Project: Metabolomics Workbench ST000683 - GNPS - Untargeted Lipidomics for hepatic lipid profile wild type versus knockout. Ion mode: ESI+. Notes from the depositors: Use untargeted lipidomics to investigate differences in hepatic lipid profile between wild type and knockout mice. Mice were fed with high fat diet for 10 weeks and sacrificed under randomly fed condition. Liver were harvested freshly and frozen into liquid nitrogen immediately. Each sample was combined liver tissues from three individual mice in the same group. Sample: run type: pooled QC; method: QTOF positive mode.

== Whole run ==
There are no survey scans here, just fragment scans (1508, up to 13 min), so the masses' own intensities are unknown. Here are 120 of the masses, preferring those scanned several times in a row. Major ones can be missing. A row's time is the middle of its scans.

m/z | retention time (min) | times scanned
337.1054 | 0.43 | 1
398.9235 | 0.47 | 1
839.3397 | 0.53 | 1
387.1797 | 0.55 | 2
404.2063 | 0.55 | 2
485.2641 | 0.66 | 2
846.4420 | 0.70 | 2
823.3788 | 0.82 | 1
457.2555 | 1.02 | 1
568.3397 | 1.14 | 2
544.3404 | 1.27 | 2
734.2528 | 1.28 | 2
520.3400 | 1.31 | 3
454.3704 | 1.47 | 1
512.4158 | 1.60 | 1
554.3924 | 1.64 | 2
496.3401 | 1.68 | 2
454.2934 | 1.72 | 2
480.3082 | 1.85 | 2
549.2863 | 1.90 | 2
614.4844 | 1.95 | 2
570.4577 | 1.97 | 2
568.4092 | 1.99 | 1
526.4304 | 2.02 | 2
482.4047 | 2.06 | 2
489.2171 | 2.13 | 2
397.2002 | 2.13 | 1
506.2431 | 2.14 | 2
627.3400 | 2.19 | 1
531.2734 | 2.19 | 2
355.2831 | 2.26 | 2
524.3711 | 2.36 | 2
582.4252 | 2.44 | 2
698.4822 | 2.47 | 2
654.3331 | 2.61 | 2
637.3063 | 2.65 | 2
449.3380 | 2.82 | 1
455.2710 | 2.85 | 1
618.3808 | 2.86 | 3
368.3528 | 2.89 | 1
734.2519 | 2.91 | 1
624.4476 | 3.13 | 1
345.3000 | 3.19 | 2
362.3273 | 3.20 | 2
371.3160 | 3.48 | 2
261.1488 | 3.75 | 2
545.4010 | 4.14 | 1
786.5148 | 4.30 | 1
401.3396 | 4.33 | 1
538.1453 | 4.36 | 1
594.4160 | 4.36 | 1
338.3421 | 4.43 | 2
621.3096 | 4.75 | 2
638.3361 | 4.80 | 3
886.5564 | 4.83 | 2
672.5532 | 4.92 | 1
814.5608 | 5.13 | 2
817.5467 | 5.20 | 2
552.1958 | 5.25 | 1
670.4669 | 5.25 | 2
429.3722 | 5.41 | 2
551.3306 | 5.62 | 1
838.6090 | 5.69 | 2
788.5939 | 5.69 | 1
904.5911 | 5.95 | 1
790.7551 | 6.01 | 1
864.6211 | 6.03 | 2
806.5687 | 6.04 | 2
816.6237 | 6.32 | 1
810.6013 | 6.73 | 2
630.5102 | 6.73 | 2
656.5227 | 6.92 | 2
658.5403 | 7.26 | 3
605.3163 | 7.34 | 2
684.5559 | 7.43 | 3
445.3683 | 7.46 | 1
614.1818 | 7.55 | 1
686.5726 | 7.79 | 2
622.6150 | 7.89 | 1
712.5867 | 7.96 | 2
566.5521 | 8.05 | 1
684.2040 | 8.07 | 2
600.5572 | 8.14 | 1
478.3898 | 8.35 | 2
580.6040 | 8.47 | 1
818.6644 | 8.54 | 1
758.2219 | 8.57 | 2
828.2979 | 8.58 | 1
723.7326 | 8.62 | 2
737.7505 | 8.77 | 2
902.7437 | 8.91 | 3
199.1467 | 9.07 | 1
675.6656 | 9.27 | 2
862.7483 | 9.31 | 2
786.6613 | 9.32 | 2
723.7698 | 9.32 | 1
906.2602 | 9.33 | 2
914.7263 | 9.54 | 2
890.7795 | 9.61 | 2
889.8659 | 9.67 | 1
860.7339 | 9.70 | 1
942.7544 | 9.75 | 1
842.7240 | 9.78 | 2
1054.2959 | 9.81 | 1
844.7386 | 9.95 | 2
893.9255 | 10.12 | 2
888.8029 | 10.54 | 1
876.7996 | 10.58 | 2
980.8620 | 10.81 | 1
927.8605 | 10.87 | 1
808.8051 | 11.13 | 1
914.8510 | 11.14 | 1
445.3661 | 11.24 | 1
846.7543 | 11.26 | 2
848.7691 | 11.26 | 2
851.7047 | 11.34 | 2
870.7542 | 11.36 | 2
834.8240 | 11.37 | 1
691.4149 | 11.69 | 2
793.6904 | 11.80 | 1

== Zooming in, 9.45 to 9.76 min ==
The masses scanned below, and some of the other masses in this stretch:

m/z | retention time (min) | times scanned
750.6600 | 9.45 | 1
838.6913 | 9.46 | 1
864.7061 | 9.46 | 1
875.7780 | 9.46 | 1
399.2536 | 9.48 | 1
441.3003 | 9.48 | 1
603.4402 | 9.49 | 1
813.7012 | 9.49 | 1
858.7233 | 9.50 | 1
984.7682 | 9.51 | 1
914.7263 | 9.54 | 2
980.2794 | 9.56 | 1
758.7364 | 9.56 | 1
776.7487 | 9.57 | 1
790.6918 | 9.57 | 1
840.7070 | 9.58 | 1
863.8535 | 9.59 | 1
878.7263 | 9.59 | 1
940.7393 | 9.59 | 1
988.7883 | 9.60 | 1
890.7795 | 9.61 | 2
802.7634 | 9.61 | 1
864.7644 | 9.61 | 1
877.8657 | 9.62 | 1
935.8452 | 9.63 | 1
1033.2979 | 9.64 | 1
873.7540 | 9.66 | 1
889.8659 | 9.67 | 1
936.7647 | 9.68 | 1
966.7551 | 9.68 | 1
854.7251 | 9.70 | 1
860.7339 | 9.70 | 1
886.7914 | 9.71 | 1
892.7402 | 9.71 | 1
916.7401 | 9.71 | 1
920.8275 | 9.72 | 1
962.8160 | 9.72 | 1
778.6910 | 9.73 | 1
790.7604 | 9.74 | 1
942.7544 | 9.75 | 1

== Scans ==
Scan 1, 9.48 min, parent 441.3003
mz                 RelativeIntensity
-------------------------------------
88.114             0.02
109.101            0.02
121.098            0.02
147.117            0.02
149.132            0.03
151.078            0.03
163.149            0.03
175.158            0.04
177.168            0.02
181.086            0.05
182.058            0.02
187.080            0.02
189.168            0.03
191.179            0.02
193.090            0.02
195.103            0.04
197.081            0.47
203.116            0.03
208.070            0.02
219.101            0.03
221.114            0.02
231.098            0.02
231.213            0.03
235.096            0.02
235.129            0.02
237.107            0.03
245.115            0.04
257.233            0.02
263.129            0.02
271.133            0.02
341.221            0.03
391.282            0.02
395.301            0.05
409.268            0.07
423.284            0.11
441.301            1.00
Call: Low-mass fragments fit 163.149 C12H19+, 149.132 C11H17+, 147.117 C11H15+.

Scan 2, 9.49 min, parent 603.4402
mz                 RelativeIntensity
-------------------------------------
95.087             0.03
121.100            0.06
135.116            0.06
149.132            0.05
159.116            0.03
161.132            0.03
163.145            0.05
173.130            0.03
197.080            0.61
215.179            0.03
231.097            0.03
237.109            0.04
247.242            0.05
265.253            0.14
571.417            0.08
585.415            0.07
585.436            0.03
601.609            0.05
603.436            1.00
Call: Mass differences fit CH4O to 571.417. Low-mass fragments fit 149.132 C11H17+, 95.087 C7H11+.

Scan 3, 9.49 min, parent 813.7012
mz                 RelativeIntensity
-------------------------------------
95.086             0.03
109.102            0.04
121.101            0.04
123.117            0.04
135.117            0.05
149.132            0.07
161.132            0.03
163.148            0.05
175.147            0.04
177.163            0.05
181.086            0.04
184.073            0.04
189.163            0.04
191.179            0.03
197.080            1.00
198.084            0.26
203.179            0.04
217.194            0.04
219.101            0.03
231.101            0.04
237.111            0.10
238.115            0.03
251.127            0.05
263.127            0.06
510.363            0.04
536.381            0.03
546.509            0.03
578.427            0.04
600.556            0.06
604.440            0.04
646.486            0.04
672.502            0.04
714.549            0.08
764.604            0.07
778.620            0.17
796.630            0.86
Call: Low-mass fragments fit 163.148 C12H19+, 149.132 C11H17+.

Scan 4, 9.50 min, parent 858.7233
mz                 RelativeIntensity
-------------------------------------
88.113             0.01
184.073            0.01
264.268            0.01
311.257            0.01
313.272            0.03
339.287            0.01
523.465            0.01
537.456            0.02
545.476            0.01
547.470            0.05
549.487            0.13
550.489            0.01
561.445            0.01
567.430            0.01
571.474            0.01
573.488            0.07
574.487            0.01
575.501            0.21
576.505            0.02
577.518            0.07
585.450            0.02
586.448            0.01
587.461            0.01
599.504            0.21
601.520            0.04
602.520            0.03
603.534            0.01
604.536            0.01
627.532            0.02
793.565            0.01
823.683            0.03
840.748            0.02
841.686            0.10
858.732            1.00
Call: Mass differences fit H2O + NH3 to 823.683. Low-mass fragments fit 88.113 C5H14N+.

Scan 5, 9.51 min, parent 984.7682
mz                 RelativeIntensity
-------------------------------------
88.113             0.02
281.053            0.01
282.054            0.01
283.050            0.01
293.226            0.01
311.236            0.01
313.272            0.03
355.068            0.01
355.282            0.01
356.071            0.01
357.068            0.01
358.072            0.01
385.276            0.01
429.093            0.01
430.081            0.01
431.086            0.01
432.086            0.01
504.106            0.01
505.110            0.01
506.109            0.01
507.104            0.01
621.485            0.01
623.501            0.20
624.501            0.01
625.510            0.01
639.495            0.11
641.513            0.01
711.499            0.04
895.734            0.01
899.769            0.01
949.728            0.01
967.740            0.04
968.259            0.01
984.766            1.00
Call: Tentative composition C63H102NO7+. Another ion of the same compound would help confirm this.
Peak assignments: 88.113: C5H14N+ | 311.236: C22H31O+ | 313.272: C19H37O3+ | 623.501: C41H67O4+ | 639.495: C41H67O5+ | 711.499: C47H67O5+ | 949.728: C63H97O6+ | 967.740: C63H99O7+ | 984.766: C63H102NO7+ precursor

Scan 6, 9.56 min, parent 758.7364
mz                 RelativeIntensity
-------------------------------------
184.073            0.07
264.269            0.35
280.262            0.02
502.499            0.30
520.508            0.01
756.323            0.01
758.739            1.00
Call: Tentative composition C50H96NO3+. Another ion of the same compound would help confirm this.
Peak assignments: 264.269: C18H34N+ | 280.262: C18H34NO+ | 502.499: C34H64NO+ | 758.739: C50H96NO3+ precursor

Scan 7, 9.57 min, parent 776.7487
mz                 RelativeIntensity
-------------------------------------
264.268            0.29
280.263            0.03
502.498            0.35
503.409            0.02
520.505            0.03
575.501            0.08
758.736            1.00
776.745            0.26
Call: [M+H]+ of C50H97NO4; a weak lead is CCCCCCCCCCCCCC=CC(O)C(COC(=O)CCCCCCCCCCCCCCC)NC(=O)CCCCCCCCCCCCCCC or something close to it. Class: Fatty Acyls.
Peak assignments: 264.268: C18H34N+ | 502.498: C34H64NO+ | 758.736: C50H96NO3+ | 776.745: C50H98NO4+ precursor

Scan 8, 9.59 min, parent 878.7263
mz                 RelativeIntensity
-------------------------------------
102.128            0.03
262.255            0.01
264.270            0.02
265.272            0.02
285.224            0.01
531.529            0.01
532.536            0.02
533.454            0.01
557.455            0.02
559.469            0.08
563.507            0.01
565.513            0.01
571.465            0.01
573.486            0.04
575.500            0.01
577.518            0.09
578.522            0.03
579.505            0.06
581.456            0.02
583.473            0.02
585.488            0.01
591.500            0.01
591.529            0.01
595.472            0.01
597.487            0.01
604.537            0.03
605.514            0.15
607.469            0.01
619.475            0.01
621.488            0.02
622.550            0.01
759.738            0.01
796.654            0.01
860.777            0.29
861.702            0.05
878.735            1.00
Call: Mass differences fit NH3 to 861.702. Low-mass fragments fit 102.128 C6H16N+.

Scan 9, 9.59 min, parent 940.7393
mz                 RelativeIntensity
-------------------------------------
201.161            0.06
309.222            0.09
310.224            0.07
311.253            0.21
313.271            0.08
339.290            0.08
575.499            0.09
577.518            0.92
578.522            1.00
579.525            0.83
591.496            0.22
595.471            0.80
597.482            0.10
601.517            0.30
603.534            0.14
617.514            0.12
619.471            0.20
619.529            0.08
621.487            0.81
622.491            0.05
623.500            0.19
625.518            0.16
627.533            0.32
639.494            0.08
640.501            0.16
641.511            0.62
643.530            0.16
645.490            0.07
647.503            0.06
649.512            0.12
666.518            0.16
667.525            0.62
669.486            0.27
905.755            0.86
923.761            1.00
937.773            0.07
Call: Composition C61H98NO6+; not identified further.
Peak assignments: 309.222: C22H29O+ | 310.224: C14H32NO6+ | 339.290: C21H39O3+ | 577.518: C37H69O4+ | 595.471: C39H63O4+ | 601.517: C39H69O4+ | 603.534: C39H71O4+ | 617.514: C39H69O5+ | 619.471: C41H63O4+ | 619.529: C39H71O5+ | 621.487: C41H65O4+ | 623.500: C41H67O4+ | 625.518: C41H69O4+ | 627.533: C41H71O4+ | 641.511: C41H69O5+ | 643.530: C41H71O5+ | 645.490: C43H65O4+ | 647.503: C43H67O4+ | 666.518: C43H70O5+• | 669.486: C45H65O4+

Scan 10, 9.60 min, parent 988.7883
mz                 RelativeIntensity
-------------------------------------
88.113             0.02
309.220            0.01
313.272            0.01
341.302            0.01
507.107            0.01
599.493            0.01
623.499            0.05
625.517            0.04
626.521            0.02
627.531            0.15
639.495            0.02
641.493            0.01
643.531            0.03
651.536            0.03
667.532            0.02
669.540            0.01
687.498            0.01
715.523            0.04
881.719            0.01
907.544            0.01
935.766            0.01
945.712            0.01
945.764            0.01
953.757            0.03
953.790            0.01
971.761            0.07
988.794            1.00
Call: Mass differences fit NH3 to 971.761, H2O + NH3 to 953.757. Low-mass fragments fit 88.113 C5H14N+.

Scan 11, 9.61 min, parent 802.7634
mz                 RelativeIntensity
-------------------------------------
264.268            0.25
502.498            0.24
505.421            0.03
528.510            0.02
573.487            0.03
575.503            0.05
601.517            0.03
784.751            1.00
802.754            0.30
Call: [M+H]+ of C52H99NO4; a weak lead is CCCCCCCCC=CCCCCCCCC(=O)OCC(NC(=O)CCCCCCCCCCCCCCC)C(O)C=CCCCCCCCCCCCCC or something close to it.
Peak assignments: 264.268: C18H34N+ | 502.498: C34H64NO+ | 575.503: C37H67O4+ | 784.751: C52H98NO3+

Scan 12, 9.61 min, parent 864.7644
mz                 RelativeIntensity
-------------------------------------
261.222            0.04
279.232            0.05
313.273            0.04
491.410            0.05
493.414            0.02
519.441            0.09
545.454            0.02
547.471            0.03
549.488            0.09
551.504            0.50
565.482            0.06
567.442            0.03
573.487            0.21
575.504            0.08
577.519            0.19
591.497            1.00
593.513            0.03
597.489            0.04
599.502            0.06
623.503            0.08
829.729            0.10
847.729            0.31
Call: Tentative composition C53H102NO7+.
Peak assignments: 279.232: C18H31O2+ | 313.273: C19H37O3+ | 491.410: C31H55O4+ | 519.441: C33H59O4+ | 549.488: C35H65O4+ | 551.504: C35H67O4+ | 565.482: C35H65O5+ | 575.504: C37H67O4+ | 577.519: C37H69O4+ | 591.497: C37H67O5+ | 829.729: C53H97O6+

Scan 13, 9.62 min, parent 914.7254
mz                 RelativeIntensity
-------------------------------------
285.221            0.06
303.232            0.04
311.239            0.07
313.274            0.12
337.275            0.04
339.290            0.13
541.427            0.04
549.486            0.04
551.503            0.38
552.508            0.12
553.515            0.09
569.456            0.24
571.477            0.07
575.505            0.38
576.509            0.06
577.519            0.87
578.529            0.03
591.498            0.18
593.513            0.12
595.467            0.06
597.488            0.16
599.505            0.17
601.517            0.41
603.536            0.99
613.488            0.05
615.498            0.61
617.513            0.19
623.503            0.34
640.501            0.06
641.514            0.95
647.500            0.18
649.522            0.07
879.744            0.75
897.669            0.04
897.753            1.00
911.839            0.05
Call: Tentative composition C59H96NO6+.
Peak assignments: 285.221: C20H29O+ | 311.239: C22H31O+ | 313.274: C19H37O3+ | 337.275: C21H37O3+ | 339.290: C21H39O3+ | 549.486: C35H65O4+ | 551.503: C35H67O4+ | 569.456: C37H61O4+ | 575.505: C37H67O4+ | 577.519: C37H69O4+ | 591.498: C37H67O5+ | 593.513: C37H69O5+ | 597.488: C39H65O4+ | 599.505: C39H67O4+ | 601.517: C39H69O4+ | 603.536: C39H71O4+ | 615.498: C39H67O5+ | 617.513: C39H69O5+ | 623.503: C41H67O4+ | 641.514: C41H69O5+ | 647.500: C43H67O4+ | 649.522: C43H69O4+

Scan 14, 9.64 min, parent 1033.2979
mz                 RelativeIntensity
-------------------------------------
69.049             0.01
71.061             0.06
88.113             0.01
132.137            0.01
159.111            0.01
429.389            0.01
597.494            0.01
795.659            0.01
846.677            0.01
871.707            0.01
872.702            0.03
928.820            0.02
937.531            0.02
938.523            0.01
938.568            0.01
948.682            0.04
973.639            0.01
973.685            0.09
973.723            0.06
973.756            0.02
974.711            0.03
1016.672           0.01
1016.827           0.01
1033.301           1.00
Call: Low-mass fragments fit 132.137 C7H18NO+, 88.113 C5H14N+, 71.061 C3H7N2+.

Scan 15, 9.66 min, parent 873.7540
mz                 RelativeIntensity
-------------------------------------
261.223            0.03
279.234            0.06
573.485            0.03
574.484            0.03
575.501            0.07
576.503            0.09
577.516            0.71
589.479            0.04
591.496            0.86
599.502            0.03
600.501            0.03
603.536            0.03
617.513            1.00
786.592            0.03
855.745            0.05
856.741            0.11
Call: Tentative composition C55H101O7+.
Peak assignments: 279.234: C18H31O2+ | 575.501: C37H67O4+ | 577.516: C37H69O4+ | 591.496: C37H67O5+ | 617.513: C39H69O5+ | 855.745: C55H99O6+

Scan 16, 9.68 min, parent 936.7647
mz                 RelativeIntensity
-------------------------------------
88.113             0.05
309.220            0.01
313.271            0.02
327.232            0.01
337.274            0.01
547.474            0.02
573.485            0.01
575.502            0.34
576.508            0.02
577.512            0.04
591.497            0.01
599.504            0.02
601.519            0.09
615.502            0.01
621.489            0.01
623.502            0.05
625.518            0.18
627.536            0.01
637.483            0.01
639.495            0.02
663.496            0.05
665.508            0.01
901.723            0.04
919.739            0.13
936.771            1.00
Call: Tentative composition C59H102NO7+.
Peak assignments: 547.474: C35H63O4+ | 575.502: C37H67O4+ | 591.497: C37H67O5+ | 599.504: C39H67O4+ | 601.519: C39H69O4+ | 623.502: C41H67O4+ | 625.518: C41H69O4+ | 639.495: C41H67O5+ | 663.496: C43H67O5+ | 901.723: C59H97O6+ | 919.739: C59H99O7+ | 936.771: C59H102NO7+ precursor

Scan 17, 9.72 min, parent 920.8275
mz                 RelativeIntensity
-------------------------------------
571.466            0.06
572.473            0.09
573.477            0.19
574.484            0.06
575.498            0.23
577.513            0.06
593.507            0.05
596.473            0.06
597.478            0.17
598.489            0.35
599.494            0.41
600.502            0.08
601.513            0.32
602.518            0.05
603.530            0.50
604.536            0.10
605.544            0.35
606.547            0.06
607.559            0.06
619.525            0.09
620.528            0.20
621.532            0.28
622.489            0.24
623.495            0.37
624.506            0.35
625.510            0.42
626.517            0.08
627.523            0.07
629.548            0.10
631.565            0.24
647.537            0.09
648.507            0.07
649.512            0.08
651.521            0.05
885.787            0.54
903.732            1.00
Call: Composition C57H110NO7+; not identified further. This scan alone may not settle the call.

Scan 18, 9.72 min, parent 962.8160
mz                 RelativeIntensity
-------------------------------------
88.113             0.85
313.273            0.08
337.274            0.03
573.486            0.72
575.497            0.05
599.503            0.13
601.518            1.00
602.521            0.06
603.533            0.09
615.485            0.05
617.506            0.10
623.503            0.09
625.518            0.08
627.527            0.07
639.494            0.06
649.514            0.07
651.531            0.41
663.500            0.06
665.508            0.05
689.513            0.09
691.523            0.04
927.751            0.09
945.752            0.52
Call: Tentative composition C62H108NO6+.
Peak assignments: 313.273: C19H37O3+ | 573.486: C37H65O4+ | 599.503: C39H67O4+ | 601.518: C39H69O4+ | 603.533: C39H71O4+ | 623.503: C41H67O4+ | 625.518: C41H69O4+ | 651.531: C43H71O4+ | 663.500: C43H67O5+

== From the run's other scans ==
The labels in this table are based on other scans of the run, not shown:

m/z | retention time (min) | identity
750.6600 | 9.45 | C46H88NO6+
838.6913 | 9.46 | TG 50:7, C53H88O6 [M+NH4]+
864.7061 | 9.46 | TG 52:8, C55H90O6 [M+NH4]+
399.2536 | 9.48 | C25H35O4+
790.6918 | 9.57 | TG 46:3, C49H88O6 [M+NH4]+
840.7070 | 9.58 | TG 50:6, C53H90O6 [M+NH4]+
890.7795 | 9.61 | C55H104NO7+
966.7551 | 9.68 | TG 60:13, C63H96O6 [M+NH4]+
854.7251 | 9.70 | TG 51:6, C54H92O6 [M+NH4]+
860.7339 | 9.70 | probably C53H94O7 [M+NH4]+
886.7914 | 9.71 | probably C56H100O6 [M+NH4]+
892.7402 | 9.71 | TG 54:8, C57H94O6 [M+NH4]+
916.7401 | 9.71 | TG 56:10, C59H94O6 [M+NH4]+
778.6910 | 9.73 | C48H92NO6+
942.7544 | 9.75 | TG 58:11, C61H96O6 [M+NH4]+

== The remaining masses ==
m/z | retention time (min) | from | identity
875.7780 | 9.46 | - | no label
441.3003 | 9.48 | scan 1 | no label
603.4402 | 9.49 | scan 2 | no label
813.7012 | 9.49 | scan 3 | no label
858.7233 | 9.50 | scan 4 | no label
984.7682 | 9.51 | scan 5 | tentatively C63H102NO7+
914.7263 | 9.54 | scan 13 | tentatively C59H96NO6+
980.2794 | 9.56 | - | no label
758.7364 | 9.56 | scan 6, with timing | probably [M+H-H2O]+ of the molecule that gives 776.7487 (C50H97NO4)
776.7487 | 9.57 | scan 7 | tentatively CCCCCCCCCCCCCC=CC(O)C(COC(=O)CCCCCCCCCCCCCCC)NC(=O)CCCCCCCCCCCCCCC or an isomer, C50H97NO4 [M+H]+
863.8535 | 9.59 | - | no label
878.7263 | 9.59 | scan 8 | no label
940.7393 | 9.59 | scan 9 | C61H98NO6+
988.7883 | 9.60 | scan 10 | no label
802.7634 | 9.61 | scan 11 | tentatively CCCCCCCCC=CCCCCCCCC(=O)OCC(NC(=O)CCCCCCCCCCCCCCC)C(O)C=CCCCCCCCCCCCCC or an isomer, C52H99NO4 [M+H]+
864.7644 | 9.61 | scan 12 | tentatively C53H102NO7+
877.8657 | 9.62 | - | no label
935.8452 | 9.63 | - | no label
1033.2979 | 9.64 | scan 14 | no label
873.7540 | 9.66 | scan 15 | tentatively C55H101O7+
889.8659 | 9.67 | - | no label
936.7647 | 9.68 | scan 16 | tentatively C59H102NO7+
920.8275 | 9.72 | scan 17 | probably C57H110NO7+
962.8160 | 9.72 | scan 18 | tentatively C62H108NO6+
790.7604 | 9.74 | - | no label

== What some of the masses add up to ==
- At 9.57 min, 2 masses probably come from one molecule, tentatively CCCCCCCCCCCCCC=CC(O)C(COC(=O)CCCCCCCCCCCCCCC)NC(=O)CCCCCCCCCCCCCCC or an isomer (C50H97NO4): 776.7487 [M+H]+ and 758.7364 [M+H-H2O]+.